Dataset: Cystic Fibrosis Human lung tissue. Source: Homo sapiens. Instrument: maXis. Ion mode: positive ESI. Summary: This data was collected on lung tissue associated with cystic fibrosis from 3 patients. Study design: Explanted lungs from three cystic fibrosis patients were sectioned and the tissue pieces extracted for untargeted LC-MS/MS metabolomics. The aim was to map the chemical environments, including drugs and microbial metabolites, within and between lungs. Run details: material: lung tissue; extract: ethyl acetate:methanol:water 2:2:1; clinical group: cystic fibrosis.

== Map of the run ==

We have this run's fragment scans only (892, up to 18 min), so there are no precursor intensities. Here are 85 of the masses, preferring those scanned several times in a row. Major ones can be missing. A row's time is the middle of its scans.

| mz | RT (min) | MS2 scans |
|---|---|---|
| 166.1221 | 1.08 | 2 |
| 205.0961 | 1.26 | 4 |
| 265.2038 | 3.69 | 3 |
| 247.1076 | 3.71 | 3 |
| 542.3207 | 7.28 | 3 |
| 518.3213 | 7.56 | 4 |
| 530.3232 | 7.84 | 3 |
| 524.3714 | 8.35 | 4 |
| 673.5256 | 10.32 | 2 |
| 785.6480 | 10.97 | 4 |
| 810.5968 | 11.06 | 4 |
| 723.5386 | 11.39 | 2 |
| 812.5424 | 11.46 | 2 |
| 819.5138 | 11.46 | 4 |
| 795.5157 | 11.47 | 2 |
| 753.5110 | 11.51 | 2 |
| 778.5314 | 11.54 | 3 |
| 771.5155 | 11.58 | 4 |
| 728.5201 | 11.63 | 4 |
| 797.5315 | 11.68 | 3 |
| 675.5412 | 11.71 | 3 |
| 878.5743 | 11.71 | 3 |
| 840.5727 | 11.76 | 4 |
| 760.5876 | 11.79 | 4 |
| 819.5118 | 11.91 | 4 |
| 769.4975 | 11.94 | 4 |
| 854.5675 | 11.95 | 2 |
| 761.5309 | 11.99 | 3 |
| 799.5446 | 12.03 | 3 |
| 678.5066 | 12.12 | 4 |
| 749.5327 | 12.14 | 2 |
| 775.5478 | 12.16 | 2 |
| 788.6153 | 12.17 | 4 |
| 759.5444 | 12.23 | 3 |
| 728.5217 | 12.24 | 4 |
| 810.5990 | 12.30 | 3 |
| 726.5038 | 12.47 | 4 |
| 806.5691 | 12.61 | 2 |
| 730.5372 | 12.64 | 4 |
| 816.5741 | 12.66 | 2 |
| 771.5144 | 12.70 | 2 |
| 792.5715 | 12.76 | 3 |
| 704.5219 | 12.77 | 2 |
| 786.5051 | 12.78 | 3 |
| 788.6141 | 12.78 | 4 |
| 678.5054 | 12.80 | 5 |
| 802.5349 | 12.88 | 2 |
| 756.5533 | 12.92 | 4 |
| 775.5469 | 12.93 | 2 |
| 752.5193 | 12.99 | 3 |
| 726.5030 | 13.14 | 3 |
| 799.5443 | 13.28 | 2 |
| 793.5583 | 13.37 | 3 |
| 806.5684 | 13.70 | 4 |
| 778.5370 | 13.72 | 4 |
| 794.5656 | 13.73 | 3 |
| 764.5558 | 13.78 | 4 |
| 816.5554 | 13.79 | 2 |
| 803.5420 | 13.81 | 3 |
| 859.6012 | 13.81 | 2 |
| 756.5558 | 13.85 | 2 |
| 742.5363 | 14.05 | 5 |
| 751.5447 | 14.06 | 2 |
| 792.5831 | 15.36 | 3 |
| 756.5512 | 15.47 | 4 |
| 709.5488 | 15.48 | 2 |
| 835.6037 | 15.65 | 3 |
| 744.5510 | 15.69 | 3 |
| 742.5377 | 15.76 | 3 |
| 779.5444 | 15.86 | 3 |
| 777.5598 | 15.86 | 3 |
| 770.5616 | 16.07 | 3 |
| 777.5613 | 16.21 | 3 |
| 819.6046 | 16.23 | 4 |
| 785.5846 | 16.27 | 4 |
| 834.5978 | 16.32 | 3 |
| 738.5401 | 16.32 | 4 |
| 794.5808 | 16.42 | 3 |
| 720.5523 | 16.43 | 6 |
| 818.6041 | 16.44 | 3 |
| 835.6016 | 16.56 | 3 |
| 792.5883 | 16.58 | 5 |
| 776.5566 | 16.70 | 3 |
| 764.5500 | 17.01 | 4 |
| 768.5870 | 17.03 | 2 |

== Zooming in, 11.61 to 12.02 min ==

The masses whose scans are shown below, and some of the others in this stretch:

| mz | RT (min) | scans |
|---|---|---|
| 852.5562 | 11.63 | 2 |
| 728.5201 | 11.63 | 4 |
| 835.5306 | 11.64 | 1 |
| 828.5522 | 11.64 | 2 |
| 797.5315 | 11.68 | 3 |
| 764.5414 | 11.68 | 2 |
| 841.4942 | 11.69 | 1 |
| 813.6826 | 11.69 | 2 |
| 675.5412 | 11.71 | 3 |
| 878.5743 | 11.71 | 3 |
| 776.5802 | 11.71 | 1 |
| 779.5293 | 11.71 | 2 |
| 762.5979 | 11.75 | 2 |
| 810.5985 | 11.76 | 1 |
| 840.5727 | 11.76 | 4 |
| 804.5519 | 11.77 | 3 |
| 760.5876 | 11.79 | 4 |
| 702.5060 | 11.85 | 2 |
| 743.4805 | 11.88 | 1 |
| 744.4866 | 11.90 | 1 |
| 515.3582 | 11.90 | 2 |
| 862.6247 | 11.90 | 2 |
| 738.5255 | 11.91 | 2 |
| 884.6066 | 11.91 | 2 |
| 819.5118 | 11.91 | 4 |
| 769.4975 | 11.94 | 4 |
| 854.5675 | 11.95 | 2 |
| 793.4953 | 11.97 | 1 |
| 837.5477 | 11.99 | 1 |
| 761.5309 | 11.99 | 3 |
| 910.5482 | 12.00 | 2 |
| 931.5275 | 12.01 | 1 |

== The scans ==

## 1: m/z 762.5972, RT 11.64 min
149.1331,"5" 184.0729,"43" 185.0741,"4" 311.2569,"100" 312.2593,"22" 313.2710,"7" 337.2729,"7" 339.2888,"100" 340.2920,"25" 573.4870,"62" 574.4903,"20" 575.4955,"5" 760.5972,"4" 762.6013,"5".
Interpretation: Probably PC 34:0, C42H84NO8P, as [M+H]+. Estimated probability 0.76.
Peak assignments:
339.2888 C21H39O3+
337.2729 C21H37O3+
313.2710 C19H37O3+
311.2569 C19H35O3+
149.1331 C11H17+

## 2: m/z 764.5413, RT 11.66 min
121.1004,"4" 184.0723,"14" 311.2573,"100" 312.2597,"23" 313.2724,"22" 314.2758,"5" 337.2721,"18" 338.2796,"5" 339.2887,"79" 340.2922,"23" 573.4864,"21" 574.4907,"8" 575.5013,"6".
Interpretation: Best ion formula, uncertain: C40H79NO10P+.
Peak assignments:
575.5013 C37H67O4+
573.4864 C37H65O4+
339.2887 C21H39O3+
338.2796 C17H41NO3P+
337.2721 C21H37O3+
313.2724 C19H37O3+
311.2573 C19H35O3+
121.1004 C9H13+

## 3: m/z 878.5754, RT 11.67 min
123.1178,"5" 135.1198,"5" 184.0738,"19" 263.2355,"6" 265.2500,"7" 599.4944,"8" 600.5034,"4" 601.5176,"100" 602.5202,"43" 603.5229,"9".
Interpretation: phosphatidylinositol; PI 36:3; C45H81O13P; [M+NH4]+.
Peak assignments:
601.5176 C39H69O4+
263.2355 C18H31O+
123.1178 C9H15+

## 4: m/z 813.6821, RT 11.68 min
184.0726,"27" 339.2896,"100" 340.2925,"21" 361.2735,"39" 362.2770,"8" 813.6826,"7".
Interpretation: Probably SM 42:2;O2, C47H93N2O6P, as [M+H]+. Estimated probability 0.86.

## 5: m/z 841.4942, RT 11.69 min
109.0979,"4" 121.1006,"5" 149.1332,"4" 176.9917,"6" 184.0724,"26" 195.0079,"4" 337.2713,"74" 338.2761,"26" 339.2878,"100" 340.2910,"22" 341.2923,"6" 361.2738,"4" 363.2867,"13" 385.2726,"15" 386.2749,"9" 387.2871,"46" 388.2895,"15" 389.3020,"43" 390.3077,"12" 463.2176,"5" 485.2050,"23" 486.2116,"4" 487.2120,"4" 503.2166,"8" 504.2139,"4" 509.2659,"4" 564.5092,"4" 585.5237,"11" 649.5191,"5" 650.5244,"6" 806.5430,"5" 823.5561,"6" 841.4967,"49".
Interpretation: Best ion formula, uncertain: C46H75NaO10P+.
Peak assignments:
841.4967 C46H75NaO10P+ (precursor)
176.9917 C3H7NaO5P+
149.1332 C11H17+
121.1006 C9H13+

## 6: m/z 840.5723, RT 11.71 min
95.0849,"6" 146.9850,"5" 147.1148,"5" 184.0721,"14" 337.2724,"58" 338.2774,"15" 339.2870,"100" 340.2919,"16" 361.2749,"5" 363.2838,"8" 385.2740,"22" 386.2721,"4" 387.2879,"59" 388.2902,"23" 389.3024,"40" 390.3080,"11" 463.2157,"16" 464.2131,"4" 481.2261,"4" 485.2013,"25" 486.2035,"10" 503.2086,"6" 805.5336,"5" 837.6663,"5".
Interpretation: Best ion formula, uncertain: C46H81NO10P+. What was isolated is the M+2 isotope of that ion. Estimated probability 0.51.

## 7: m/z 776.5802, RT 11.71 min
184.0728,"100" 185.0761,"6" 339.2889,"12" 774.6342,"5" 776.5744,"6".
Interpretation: Best ion formula, uncertain: C42H83NO9P+. Another ion of the same compound would help confirm this. Estimated probability 0.64.
Peak assignments:
776.5744 C42H83NO9P+ (precursor)
339.2889 C21H39O3+

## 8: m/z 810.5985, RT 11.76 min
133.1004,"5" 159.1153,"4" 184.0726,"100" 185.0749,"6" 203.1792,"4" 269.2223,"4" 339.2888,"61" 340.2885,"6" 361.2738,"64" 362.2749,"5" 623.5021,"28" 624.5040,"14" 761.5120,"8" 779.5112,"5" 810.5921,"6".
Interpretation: [M+H]+ of PC 38:4, C46H84NO8P (rule-based lipid annotation).
Peak assignments:
810.5921 C46H85NO8P+ (precursor)
623.5021 C34H72O7P+
361.2738 C23H37O3+
339.2888 C21H39O3+
203.1792 C15H23+
133.1004 C10H13+

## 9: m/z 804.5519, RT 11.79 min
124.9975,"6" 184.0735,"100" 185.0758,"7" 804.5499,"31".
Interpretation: [M+H]+ of PC 38:7, C46H78NO8P (rule-based lipid annotation).

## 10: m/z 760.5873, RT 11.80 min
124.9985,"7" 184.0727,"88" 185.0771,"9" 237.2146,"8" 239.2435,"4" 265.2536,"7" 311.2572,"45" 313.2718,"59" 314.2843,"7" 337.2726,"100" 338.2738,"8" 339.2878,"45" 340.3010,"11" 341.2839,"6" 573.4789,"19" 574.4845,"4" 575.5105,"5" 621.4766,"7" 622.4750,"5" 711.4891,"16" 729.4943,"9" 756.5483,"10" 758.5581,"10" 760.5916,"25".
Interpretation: Level 3: PC 34:1 | C42H82NO8P | [M+H]+.
Peak assignments:
760.5916 C42H83NO8P+ (precursor)
341.2839 C24H37O+
340.3010 C24H38N+
339.2878 C21H39O3+
337.2726 C21H37O3+
314.2843 C22H36N+
313.2718 C19H37O3+
311.2572 C19H35O3+
265.2536 C18H33O+

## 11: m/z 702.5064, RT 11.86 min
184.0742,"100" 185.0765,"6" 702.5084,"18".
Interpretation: PC 30:2, C38H72NO8P, [M+H]+; phosphatidylcholine by its class-specific fragments.

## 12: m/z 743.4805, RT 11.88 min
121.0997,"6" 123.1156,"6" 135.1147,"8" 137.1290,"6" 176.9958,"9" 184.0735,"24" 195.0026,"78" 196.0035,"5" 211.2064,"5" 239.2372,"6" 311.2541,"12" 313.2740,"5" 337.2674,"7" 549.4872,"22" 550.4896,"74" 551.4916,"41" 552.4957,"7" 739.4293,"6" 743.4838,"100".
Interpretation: Candidate ion formulas, none certain: C38H73NaO10P+ 0.11.

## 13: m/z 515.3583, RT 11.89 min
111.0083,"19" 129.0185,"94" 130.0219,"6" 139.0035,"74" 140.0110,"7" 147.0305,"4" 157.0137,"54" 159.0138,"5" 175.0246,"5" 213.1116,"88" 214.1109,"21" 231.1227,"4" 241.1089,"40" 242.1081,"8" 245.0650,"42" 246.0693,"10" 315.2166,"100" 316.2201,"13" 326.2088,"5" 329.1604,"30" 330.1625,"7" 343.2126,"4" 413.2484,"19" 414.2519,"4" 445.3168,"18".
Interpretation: [M+H]+ of C28H50O8, probably Butyryl trihexyl citrate, CCCCCCOC(=O)CC(CC(=O)OCCCCCC)(OC(=O)CCC)C(=O)OCCCCCC. Estimated probability 0.85. Likely class: Carboxylic acids and derivatives.
Peak assignments:
445.3168 C24H45O7+ (piece *OC(CC(=O)OCCCCCC)(CC(=O)OCCCCCC)C(=O)OCCCCCC)
343.2126 C18H31O6+
329.1604 C16H25O7+
315.2166 C17H31O5+
245.0650 C10H13O7+
231.1227 C11H19O5+
213.1116 C11H17O4+
175.0246 C6H7O6+
157.0137 C6H5O5+
129.0185 C5H5O4+
111.0083 C5H3O3+
Structure candidates for C28H50O8 [M+H]+, most likely first:
Butyryl trihexyl citrate, CCCCCCOC(=O)CC(CC(=O)OCCCCCC)(OC(=O)CCC)C(=O)OCCCCCC 0.85
other 0.15

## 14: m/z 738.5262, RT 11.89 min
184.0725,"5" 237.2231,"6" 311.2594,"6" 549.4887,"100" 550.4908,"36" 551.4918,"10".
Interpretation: PG 32:1, C38H73O10P, [M+NH4]+; phosphatidylglycerol (or its isomer BMP) by its class-specific fragments.
Peak assignments:
549.4887 C35H65O4+
311.2594 C19H35O3+

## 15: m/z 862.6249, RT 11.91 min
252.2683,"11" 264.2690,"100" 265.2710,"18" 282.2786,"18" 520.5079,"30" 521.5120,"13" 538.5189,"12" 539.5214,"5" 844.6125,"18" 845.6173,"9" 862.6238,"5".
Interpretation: C46H87NO13, seen as [M+H]+: Hex2Cer 18:1;O2/16:0.
Peak assignments:
862.6238 C46H88NO13+ (precursor)
844.6125 C46H86NO12+
538.5189 C34H68NO3+
520.5079 C34H66NO2+
282.2786 C18H36NO+
264.2690 C18H34N+
252.2683 C17H34N+

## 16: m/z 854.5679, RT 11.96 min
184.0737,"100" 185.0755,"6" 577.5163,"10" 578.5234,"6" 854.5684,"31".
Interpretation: Lipid: PC 42:10 (C50H80NO8P, [M+H]+).
Peak assignments:
854.5684 C50H81NO8P+ (precursor)
577.5163 C37H69O4+

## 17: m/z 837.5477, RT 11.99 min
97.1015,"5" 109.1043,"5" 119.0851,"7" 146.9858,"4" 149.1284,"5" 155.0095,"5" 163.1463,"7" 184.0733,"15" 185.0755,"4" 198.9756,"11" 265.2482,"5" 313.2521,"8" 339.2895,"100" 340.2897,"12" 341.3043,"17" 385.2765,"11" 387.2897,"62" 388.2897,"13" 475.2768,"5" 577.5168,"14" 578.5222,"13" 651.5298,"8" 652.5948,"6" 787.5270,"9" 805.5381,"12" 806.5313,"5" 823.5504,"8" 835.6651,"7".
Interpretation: Ion C43H82O13P+, likely [M+H]+ of C43H81O13P; structure open. Estimated probability 0.72.
Peak assignments:
787.5270 C39H80O13P+
651.5298 C36H76O7P+
577.5168 C37H69O4+
387.2897 C25H39O3+
385.2765 C25H37O3+
341.3043 C21H41O3+
339.2895 C21H39O3+
313.2521 C22H33O+
155.0095 C3H8O5P+
119.0851 C9H11+
97.1015 C7H13+

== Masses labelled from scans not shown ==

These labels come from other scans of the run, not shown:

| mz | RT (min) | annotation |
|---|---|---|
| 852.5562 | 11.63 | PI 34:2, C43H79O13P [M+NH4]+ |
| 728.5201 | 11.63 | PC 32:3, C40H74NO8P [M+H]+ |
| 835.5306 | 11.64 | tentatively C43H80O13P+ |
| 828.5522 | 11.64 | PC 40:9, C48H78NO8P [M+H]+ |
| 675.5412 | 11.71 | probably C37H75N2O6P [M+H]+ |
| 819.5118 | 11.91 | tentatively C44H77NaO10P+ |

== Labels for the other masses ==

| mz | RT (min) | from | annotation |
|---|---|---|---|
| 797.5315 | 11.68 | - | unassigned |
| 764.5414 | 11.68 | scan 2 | tentatively C40H79NO10P+ |
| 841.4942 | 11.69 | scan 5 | tentatively C46H75NaO10P+ |
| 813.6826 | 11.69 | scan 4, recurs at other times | likely SM 42:2;O2, C47H93N2O6P [M+H]+ (perhaps background, or a peak's tail) |
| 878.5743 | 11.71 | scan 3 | PI 36:3, C45H81O13P [M+NH4]+ |
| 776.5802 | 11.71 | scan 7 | tentatively C42H83NO9P+ |
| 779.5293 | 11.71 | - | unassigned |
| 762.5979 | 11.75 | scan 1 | likely PC 34:0, C42H84NO8P [M+H]+ |
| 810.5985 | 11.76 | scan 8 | PC 38:4, C46H84NO8P [M+H]+ |
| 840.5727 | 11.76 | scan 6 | perhaps an isotope peak of C46H81NO10P+ |
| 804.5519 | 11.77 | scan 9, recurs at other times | PC 38:7, C46H78NO8P [M+H]+ (perhaps background, or a peak's tail) |
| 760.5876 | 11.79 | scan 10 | PC 34:1, C42H82NO8P [M+H]+ |
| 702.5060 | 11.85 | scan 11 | PC 30:2, C38H72NO8P [M+H]+ |
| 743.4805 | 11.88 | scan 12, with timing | probably [M+Na]+ of the molecule that gives 738.5255 (PG 32:1 or its isomer BMP) |
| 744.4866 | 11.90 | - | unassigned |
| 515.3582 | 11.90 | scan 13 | likely Butyryl trihexyl citrate, C28H50O8 [M+H]+, usually a lab contaminant |
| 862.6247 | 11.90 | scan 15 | putatively Hex2Cer 18:1;O2/16:0, C46H87NO13 [M+H]+ |
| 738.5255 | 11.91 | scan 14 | PG 32:1 or its isomer BMP, C38H73O10P [M+NH4]+ |
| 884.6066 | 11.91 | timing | probably [M+Na]+ of the molecule that gives 862.6247 (putatively Hex2Cer 18:1;O2/16:0) |
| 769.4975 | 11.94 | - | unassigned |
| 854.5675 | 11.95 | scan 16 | PC 42:10, C50H80NO8P [M+H]+ |
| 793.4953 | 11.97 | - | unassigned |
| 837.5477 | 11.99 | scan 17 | probably C43H81O13P [M+H]+ |
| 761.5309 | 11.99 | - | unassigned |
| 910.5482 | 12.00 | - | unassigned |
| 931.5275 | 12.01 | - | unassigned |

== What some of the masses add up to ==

- At 11.90 min, 2 masses probably come from one molecule, putatively Hex2Cer 18:1;O2/16:0 (C46H87NO13): 862.6247 [M+H]+ and 884.6066 [M+Na]+.
- At 11.91 min, 2 masses probably come from one molecule, PG 32:1 or its isomer BMP (C38H73O10P): 738.5255 [M+NH4]+ and 743.4805 [M+Na]+.